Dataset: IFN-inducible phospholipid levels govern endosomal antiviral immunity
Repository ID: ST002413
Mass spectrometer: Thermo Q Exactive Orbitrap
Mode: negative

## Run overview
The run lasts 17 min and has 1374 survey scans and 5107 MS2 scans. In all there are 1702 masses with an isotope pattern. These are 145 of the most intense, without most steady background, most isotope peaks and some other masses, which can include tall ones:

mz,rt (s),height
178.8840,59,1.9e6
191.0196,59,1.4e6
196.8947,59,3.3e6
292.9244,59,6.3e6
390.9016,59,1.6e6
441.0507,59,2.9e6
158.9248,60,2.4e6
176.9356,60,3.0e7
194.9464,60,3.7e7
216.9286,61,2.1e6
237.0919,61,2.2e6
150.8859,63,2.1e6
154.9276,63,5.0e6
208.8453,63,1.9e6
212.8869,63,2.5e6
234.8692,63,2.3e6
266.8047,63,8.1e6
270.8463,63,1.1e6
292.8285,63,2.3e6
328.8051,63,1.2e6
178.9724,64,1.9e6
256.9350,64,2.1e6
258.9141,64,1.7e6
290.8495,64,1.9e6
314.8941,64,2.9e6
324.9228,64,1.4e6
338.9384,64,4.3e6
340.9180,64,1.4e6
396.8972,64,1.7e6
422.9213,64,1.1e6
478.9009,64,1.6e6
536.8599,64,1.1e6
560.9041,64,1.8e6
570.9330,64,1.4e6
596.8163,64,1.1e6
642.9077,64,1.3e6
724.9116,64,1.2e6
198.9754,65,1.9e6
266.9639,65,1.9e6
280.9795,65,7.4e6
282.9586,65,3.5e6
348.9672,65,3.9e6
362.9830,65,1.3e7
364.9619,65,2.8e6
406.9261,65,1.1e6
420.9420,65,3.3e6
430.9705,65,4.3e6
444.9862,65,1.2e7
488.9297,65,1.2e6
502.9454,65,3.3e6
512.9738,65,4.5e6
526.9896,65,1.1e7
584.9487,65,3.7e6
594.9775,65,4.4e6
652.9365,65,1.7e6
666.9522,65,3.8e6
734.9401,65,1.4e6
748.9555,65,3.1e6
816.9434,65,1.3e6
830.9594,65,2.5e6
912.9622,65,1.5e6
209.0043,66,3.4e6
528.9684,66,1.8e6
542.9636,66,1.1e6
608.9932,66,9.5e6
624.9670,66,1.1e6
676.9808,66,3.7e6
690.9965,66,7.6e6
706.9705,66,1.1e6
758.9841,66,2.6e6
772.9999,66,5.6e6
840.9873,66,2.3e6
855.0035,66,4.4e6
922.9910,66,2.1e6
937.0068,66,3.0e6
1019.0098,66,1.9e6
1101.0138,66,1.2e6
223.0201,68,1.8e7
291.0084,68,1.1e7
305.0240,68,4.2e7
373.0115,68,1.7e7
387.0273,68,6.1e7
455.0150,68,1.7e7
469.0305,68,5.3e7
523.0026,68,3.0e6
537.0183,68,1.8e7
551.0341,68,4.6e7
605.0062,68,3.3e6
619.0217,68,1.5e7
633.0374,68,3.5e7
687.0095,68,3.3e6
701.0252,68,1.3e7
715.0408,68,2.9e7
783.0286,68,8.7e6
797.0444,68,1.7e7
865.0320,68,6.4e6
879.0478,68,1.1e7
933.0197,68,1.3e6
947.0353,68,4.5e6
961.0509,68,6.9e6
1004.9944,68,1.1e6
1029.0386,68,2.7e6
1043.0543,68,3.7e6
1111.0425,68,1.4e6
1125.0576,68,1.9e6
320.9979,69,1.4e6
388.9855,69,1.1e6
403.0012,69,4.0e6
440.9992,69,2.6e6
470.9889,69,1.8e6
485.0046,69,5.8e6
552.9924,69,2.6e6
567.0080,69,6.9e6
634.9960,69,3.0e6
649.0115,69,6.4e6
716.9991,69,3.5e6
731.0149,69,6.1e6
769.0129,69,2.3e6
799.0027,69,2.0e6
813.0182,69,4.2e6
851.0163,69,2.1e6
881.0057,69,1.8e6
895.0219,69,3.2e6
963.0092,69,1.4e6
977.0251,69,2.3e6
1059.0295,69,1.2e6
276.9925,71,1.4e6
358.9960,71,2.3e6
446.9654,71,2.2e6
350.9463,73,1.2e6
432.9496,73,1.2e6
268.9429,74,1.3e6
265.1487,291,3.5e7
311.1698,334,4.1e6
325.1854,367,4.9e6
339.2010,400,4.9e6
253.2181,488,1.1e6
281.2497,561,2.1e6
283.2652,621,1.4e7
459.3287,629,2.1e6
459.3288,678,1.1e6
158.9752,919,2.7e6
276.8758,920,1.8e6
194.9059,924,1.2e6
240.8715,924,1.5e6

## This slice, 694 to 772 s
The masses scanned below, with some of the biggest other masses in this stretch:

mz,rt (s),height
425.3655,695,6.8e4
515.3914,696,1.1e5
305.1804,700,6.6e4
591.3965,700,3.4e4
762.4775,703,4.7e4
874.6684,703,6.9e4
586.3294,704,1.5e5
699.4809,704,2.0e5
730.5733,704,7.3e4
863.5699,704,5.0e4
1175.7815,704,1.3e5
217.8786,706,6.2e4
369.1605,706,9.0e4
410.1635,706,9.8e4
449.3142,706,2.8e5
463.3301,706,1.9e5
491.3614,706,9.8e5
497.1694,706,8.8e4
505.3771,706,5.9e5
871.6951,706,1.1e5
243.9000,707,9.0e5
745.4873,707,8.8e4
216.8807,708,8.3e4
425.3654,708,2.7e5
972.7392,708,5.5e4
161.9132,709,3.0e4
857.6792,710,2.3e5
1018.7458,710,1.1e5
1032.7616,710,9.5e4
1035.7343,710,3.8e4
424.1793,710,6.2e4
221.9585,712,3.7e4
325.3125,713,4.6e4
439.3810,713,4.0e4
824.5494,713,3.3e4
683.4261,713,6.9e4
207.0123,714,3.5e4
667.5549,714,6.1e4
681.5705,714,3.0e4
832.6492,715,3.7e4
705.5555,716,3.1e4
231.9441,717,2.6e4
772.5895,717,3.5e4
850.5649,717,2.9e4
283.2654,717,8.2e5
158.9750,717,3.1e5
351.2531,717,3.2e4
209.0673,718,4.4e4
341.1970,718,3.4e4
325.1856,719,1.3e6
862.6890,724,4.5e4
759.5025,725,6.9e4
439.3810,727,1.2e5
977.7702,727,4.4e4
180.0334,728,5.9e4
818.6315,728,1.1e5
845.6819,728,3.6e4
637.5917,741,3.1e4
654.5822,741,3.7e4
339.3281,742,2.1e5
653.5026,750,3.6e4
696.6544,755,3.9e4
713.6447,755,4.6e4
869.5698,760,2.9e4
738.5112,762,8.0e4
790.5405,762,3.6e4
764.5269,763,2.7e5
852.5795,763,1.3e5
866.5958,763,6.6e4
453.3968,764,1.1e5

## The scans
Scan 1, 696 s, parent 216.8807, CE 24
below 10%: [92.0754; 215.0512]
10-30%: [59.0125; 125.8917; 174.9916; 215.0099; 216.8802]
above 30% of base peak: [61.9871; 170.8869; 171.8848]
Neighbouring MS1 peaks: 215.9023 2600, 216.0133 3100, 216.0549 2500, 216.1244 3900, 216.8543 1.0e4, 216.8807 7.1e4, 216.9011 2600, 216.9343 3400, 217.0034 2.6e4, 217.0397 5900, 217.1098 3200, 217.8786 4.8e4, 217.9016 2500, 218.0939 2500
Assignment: Reads as inorganic or metal-containing ion. Estimated probability 0.80.

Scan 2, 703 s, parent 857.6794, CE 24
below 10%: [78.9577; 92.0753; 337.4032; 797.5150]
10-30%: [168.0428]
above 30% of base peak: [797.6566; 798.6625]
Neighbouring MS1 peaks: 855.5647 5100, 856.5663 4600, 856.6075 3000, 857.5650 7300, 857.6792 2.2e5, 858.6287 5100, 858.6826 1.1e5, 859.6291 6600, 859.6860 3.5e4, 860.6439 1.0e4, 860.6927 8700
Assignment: SM 42:2;O2, C47H93N2O6P, [M+HCOO]-; sphingomyelin by its class-specific fragments. Only the total of carbons and double bonds is known.
Fragment ions:
  168.0428 C4H11NO4P-
  797.6566 C46H90N2O6P-

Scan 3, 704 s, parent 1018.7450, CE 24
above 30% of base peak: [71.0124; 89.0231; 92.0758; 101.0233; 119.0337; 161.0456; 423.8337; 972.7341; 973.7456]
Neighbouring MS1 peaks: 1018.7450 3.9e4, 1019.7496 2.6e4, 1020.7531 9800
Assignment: Best ion formula, uncertain: C55H104NO15-. Estimated probability 0.78.
Fragment ions:
  89.0231 C3H5O3-
  101.0233 C4H5O3-
  161.0456 C6H9O5-
  972.7341 C54H102NO13-

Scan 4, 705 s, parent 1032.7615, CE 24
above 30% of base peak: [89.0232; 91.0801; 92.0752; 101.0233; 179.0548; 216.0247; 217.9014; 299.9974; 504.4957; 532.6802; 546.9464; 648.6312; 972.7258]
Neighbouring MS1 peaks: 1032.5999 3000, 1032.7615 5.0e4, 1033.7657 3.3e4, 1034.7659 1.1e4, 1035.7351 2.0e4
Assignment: Best ion formula, uncertain: C56H106NO15-. Much of the strong signal is not assigned to this ion.

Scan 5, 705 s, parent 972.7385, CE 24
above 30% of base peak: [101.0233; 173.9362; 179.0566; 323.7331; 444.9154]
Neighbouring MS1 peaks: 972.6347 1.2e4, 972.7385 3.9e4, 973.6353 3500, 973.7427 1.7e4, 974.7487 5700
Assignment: Elutes with scan 3, and the two masses fit one molecule, C54H103NO13, as [M+HCOO]- there and [M-H]- here. Probably Hex2Cer 42:1;O2, C54H103NO13, as [M-H]-.

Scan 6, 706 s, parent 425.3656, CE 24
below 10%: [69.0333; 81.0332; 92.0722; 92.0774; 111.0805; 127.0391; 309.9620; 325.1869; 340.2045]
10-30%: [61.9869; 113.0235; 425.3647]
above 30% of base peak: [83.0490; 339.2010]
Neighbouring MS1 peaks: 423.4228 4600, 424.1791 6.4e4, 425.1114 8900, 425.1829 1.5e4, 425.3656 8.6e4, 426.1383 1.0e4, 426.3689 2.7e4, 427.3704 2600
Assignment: Best ion formula, uncertain: C26H49O4-. Estimated probability 0.82. Likely class: Fatty Acyls. This scan alone may not settle the call.
Fragment ions:
  69.0333 C4H5O-
  83.0490 C5H7O-
  111.0805 C7H11O-
  113.0235 C5H5O3-
  127.0391 C6H7O3-
  425.3647 precursor

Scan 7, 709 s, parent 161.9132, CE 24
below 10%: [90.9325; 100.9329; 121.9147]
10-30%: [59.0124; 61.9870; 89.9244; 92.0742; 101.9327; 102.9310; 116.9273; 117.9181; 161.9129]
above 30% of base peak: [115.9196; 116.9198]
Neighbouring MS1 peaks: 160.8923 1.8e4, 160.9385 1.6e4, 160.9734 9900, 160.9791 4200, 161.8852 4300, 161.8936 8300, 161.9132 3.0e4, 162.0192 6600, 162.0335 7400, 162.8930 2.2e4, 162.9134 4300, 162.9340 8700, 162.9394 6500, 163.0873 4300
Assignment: Reads as inorganic or metal-containing ion. Estimated probability 0.80. The spectrum may be mixed.

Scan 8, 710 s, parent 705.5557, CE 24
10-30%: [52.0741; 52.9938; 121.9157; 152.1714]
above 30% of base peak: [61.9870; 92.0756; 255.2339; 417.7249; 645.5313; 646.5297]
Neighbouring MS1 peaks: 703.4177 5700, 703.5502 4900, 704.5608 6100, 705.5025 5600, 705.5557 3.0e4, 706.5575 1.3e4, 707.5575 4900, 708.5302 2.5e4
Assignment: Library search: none. Candidate ion formulas, none certain: C38H78N2O7P- 0.11. Neutral losses: C2H4O2 to 645.5313.

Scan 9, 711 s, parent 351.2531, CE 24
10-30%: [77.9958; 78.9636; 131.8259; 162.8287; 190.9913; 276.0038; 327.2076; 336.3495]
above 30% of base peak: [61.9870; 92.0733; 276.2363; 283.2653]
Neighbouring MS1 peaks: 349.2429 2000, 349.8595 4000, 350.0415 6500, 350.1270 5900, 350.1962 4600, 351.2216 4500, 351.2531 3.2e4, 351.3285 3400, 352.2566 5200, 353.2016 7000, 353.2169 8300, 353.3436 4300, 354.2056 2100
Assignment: Best ion formula, uncertain: C19H36NaO4-. This ion alone may not settle the call. Much of the strong signal is not assigned to this ion.

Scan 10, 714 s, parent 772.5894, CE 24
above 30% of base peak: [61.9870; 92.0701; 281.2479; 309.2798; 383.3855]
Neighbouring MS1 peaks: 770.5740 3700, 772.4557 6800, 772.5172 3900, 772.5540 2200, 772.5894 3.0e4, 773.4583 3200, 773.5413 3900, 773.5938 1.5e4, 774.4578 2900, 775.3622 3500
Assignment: Best ion formula, uncertain: C43H83NO8P-. Estimated probability 0.62.
Fragment ions:
  281.2479 C18H33O2-
  309.2798 C20H37O2-

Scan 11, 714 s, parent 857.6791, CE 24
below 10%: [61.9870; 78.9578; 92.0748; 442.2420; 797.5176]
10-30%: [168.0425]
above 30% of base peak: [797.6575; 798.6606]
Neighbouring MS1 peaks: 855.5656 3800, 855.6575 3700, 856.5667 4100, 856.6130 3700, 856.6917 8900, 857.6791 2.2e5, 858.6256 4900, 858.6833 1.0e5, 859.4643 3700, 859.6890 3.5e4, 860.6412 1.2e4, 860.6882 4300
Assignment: Lipid: SM 42:2;O2 (C47H93N2O6P, [M+HCOO]-).
Fragment ions:
  78.9578 O3P-
  168.0425 C4H11NO4P-
  797.6575 C46H90N2O6P-

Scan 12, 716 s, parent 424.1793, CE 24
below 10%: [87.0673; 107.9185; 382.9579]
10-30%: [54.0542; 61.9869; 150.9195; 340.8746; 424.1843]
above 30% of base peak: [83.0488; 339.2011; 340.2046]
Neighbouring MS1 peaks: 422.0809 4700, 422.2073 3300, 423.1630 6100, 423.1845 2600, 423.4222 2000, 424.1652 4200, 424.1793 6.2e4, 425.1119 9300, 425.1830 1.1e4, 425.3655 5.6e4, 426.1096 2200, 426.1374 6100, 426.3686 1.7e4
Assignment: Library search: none. No formula scored well.

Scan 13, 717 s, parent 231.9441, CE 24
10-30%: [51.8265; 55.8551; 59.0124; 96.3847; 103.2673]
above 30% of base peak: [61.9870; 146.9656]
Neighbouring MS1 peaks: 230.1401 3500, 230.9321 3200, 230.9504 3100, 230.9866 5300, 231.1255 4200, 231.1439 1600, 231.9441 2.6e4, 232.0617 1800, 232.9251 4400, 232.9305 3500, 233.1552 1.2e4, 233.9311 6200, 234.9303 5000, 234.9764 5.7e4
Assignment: Reads as inorganic or metal-containing ion. This scan alone may not settle the call. Estimated probability 0.78.

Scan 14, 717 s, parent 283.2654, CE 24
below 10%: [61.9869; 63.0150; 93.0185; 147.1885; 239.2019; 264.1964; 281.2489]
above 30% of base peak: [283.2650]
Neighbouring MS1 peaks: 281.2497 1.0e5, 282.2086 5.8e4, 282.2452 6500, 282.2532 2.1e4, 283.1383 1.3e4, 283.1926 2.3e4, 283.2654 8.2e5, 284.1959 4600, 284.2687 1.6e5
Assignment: The ion is C18H35O2-. May be an in-source fragment.

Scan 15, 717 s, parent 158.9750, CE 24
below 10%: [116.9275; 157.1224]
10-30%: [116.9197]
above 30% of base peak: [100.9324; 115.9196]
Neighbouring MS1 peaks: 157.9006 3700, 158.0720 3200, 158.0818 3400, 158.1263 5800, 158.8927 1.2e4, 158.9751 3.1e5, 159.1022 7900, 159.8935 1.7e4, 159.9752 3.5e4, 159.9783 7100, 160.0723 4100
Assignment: Reads as inorganic or metal-containing ion. Estimated probability 0.80.

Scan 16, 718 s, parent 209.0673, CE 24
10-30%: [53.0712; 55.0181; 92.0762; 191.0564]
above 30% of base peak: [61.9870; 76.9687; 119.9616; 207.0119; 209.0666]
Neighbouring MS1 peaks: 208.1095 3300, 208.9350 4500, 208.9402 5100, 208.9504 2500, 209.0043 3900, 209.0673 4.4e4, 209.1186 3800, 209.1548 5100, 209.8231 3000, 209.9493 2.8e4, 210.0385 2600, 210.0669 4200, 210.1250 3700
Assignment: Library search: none. No formula scored well. Neutral losses: H2O to 191.0564.

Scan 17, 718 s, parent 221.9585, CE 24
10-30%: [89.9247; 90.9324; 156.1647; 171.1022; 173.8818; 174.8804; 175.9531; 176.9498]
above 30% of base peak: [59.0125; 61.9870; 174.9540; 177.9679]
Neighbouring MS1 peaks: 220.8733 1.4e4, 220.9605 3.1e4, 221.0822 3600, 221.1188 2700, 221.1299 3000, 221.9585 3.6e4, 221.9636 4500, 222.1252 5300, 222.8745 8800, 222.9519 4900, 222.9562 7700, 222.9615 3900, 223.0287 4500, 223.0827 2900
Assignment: Reads as inorganic or metal-containing ion. Estimated probability 0.80.

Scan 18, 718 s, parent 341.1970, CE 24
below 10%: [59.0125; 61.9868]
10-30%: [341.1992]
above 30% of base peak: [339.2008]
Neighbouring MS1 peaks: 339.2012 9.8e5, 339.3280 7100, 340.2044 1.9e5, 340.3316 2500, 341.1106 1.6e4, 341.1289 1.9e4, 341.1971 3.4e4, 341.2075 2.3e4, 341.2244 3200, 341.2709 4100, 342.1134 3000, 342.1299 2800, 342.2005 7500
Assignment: Best ion formula, uncertain: C19H31O3S-. The selected precursor is its M+2 isotope peak. Estimated probability 0.55. The spectrum may be mixed.

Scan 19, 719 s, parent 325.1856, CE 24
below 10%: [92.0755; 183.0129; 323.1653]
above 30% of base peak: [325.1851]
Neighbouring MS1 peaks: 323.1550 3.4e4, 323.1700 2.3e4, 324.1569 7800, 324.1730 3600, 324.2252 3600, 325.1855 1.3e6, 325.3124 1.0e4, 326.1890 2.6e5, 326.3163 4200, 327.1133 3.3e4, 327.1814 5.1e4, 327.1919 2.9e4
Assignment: Best ion formula, uncertain: C18H29O3S-. This scan alone may not settle the call.

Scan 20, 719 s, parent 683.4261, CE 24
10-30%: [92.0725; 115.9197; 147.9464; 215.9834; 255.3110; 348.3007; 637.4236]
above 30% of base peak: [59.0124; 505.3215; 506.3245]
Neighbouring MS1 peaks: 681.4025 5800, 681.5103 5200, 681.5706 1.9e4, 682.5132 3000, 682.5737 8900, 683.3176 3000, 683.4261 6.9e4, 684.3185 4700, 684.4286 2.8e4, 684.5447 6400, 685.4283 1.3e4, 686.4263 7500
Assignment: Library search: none. No formula scored well. Neutral losses: CH2O2 to 637.4236.

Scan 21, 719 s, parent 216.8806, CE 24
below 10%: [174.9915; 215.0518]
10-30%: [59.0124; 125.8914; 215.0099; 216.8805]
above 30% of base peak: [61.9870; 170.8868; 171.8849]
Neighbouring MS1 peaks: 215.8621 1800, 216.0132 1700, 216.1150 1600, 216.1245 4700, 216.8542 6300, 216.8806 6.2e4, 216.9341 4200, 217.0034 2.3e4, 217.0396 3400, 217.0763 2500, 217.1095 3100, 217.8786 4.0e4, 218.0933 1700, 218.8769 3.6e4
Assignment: Reads as inorganic or metal-containing ion. Estimated probability 0.80.

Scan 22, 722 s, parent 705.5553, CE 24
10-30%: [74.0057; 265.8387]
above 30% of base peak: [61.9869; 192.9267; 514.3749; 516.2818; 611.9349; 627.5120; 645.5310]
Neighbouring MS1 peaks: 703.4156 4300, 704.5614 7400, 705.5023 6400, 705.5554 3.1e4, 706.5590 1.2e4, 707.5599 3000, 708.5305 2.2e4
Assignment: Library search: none. No formula scored well. Neutral losses: C2H4O2 to 645.5310, C6H6 to 627.5120.

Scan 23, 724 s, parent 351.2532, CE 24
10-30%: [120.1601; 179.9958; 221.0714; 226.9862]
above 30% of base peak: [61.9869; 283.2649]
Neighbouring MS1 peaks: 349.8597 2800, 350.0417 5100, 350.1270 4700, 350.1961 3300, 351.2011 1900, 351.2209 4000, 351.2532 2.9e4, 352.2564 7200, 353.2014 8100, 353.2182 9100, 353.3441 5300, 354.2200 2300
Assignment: Best ion formula, uncertain: C21H35O4-. Much of the strong signal is not assigned to this ion.

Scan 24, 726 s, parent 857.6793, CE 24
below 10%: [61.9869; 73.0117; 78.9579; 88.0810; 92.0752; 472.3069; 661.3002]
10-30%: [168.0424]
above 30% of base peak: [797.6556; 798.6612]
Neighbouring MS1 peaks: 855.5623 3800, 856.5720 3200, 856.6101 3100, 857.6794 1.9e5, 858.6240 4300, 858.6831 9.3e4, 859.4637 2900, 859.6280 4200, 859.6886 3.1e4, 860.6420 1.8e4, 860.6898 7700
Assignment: Fragments are those of a sphingomyelin. Mass fits SM 42:2;O2, C47H93N2O6P, as [M+HCOO]-.
Fragment ions:
  78.9579 O3P-
  168.0424 C4H11NO4P-
  472.3069 C21H47NO8P-
  797.6556 C46H90N2O6P-

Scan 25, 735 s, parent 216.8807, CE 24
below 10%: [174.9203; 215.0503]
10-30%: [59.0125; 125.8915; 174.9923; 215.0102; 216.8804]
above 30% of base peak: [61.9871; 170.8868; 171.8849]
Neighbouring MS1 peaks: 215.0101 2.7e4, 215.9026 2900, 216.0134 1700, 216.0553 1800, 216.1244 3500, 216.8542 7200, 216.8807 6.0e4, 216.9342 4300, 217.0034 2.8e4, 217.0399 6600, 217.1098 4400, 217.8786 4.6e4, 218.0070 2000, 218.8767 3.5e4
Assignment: Reads as inorganic or metal-containing ion. Estimated probability 0.80.

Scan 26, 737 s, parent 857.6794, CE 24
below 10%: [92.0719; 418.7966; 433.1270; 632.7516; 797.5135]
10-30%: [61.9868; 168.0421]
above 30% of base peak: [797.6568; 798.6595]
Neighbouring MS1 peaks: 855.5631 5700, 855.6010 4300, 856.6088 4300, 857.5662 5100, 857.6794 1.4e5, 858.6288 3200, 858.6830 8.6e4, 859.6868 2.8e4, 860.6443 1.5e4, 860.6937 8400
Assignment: SM 42:2;O2, C47H93N2O6P, [M+HCOO]-; sphingomyelin by its class-specific fragments.
Fragment ions:
  92.0719 C3H10NO2-
  168.0421 C4H11NO4P-
  797.6568 C46H90N2O6P-

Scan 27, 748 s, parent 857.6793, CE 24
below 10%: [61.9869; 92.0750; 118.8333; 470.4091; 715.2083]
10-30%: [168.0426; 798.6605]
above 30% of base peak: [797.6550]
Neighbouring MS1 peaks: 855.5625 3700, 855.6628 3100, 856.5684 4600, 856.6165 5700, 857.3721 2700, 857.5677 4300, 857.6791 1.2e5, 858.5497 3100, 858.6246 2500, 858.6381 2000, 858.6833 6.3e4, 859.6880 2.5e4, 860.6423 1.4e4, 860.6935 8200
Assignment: Lipid: SM 42:2;O2 (C47H93N2O6P, [M+HCOO]-). Sum composition; the individual chains are not resolved.
Fragment ions:
  168.0426 C4H11NO4P-
  797.6550 C46H90N2O6P-

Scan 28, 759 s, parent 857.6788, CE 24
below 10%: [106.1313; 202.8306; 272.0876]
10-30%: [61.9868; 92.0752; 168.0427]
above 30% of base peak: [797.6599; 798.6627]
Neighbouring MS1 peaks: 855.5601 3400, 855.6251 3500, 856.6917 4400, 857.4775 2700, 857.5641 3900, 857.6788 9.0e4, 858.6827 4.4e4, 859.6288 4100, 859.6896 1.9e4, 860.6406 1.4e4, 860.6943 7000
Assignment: SM 42:2;O2, C47H93N2O6P, [M+HCOO]-; sphingomyelin by its class-specific fragments.
Fragment ions:
  168.0427 C4H11NO4P-
  797.6599 C46H90N2O6P-

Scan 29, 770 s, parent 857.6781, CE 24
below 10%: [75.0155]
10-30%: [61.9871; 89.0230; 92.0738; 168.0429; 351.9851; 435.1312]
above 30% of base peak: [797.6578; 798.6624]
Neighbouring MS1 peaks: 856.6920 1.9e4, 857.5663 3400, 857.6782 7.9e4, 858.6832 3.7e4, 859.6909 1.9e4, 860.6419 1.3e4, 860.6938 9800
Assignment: SM 42:2;O2, C47H93N2O6P, [M+HCOO]-; sphingomyelin by its class-specific fragments.
Fragment ions:
  168.0429 C4H11NO4P-
  797.6578 C46H90N2O6P-

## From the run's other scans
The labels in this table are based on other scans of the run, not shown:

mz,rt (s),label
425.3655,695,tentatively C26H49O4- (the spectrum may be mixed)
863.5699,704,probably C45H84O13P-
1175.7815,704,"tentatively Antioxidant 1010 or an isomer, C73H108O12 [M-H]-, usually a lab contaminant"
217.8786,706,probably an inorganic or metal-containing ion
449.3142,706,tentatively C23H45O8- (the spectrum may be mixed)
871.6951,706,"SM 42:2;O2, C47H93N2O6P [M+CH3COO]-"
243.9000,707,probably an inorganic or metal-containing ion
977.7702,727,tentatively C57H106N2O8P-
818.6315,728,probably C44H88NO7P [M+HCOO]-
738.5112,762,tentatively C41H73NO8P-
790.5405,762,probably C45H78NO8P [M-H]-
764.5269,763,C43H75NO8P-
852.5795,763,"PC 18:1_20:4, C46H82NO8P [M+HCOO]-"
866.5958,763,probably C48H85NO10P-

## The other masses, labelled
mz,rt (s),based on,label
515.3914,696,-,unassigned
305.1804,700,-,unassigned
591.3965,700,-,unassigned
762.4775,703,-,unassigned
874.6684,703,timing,probably [M+NO3]- of the molecule that gives 871.6951 (SM 42:2;O2)
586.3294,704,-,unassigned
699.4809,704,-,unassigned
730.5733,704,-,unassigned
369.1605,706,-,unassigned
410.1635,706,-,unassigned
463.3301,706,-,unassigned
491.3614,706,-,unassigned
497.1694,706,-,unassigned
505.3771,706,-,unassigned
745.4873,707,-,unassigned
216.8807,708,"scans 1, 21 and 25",probably an inorganic or metal-containing ion
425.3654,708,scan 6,tentatively C26H49O4-
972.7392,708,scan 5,"likely Hex2Cer 42:1;O2, C54H103NO13 [M-H]-"
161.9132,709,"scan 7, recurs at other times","probably an inorganic or metal-containing ion (perhaps background, or a peak's tail)"
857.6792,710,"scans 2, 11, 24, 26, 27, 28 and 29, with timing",probably [M+HCOO]- of the molecule that gives 871.6951 (SM 42:2;O2)
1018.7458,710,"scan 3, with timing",probably [M+HCOO]- of the molecule that gives 972.7392 (likely Hex2Cer 42:1;O2)
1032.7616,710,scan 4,tentatively C56H106NO15- (the spectrum may be mixed)
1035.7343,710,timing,probably [M+NO3]- of the molecule that gives 972.7392 (likely Hex2Cer 42:1;O2)
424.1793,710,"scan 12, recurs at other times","unassigned (perhaps background, or a peak's tail)"
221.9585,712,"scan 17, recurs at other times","probably an inorganic or metal-containing ion (perhaps background, or a peak's tail)"
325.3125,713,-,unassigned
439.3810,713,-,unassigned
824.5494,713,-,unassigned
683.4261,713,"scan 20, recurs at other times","unassigned (perhaps background, or a peak's tail)"
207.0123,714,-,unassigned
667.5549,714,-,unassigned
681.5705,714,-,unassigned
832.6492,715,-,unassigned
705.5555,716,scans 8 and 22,unassigned
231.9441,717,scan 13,probably an inorganic or metal-containing ion
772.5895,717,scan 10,tentatively C43H83NO8P-
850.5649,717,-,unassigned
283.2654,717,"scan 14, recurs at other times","probably C18H35O2- (perhaps background, or a peak's tail)"
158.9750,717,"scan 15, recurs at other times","probably an inorganic or metal-containing ion (perhaps background, or a peak's tail)"
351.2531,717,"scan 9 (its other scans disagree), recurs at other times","tentatively C19H36NaO4- (the spectrum may be mixed) (perhaps background, or a peak's tail)"
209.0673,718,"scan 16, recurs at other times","unassigned (perhaps background, or a peak's tail)"
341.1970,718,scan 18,perhaps an isotope peak of C19H31O3S-
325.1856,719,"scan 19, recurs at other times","tentatively C18H29O3S- (perhaps background, or a peak's tail)"
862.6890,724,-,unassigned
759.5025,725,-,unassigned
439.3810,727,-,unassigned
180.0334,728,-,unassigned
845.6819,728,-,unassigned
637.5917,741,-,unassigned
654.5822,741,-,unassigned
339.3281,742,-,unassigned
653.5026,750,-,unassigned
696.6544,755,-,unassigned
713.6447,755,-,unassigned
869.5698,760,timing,probably [M+NO3]- of the molecule that gives 852.5795 (PC 18:1_20:4)
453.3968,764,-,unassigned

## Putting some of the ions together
- At 706 s, 3 masses probably come from one molecule, SM 42:2;O2 (C47H93N2O6P): 871.6951 [M+CH3COO]-, 857.6792 [M+HCOO]- and 874.6684 [M+NO3]-.
- At 708 s, 3 masses probably come from one molecule, likely Hex2Cer 42:1;O2 (C54H103NO13): 972.7392 [M-H]-, 1018.7458 [M+HCOO]- and 1035.7343 [M+NO3]-.
- At 763 s, 2 masses probably come from one molecule, PC 18:1_20:4 (C46H82NO8P): 852.5795 [M+HCOO]- and 869.5698 [M+NO3]-.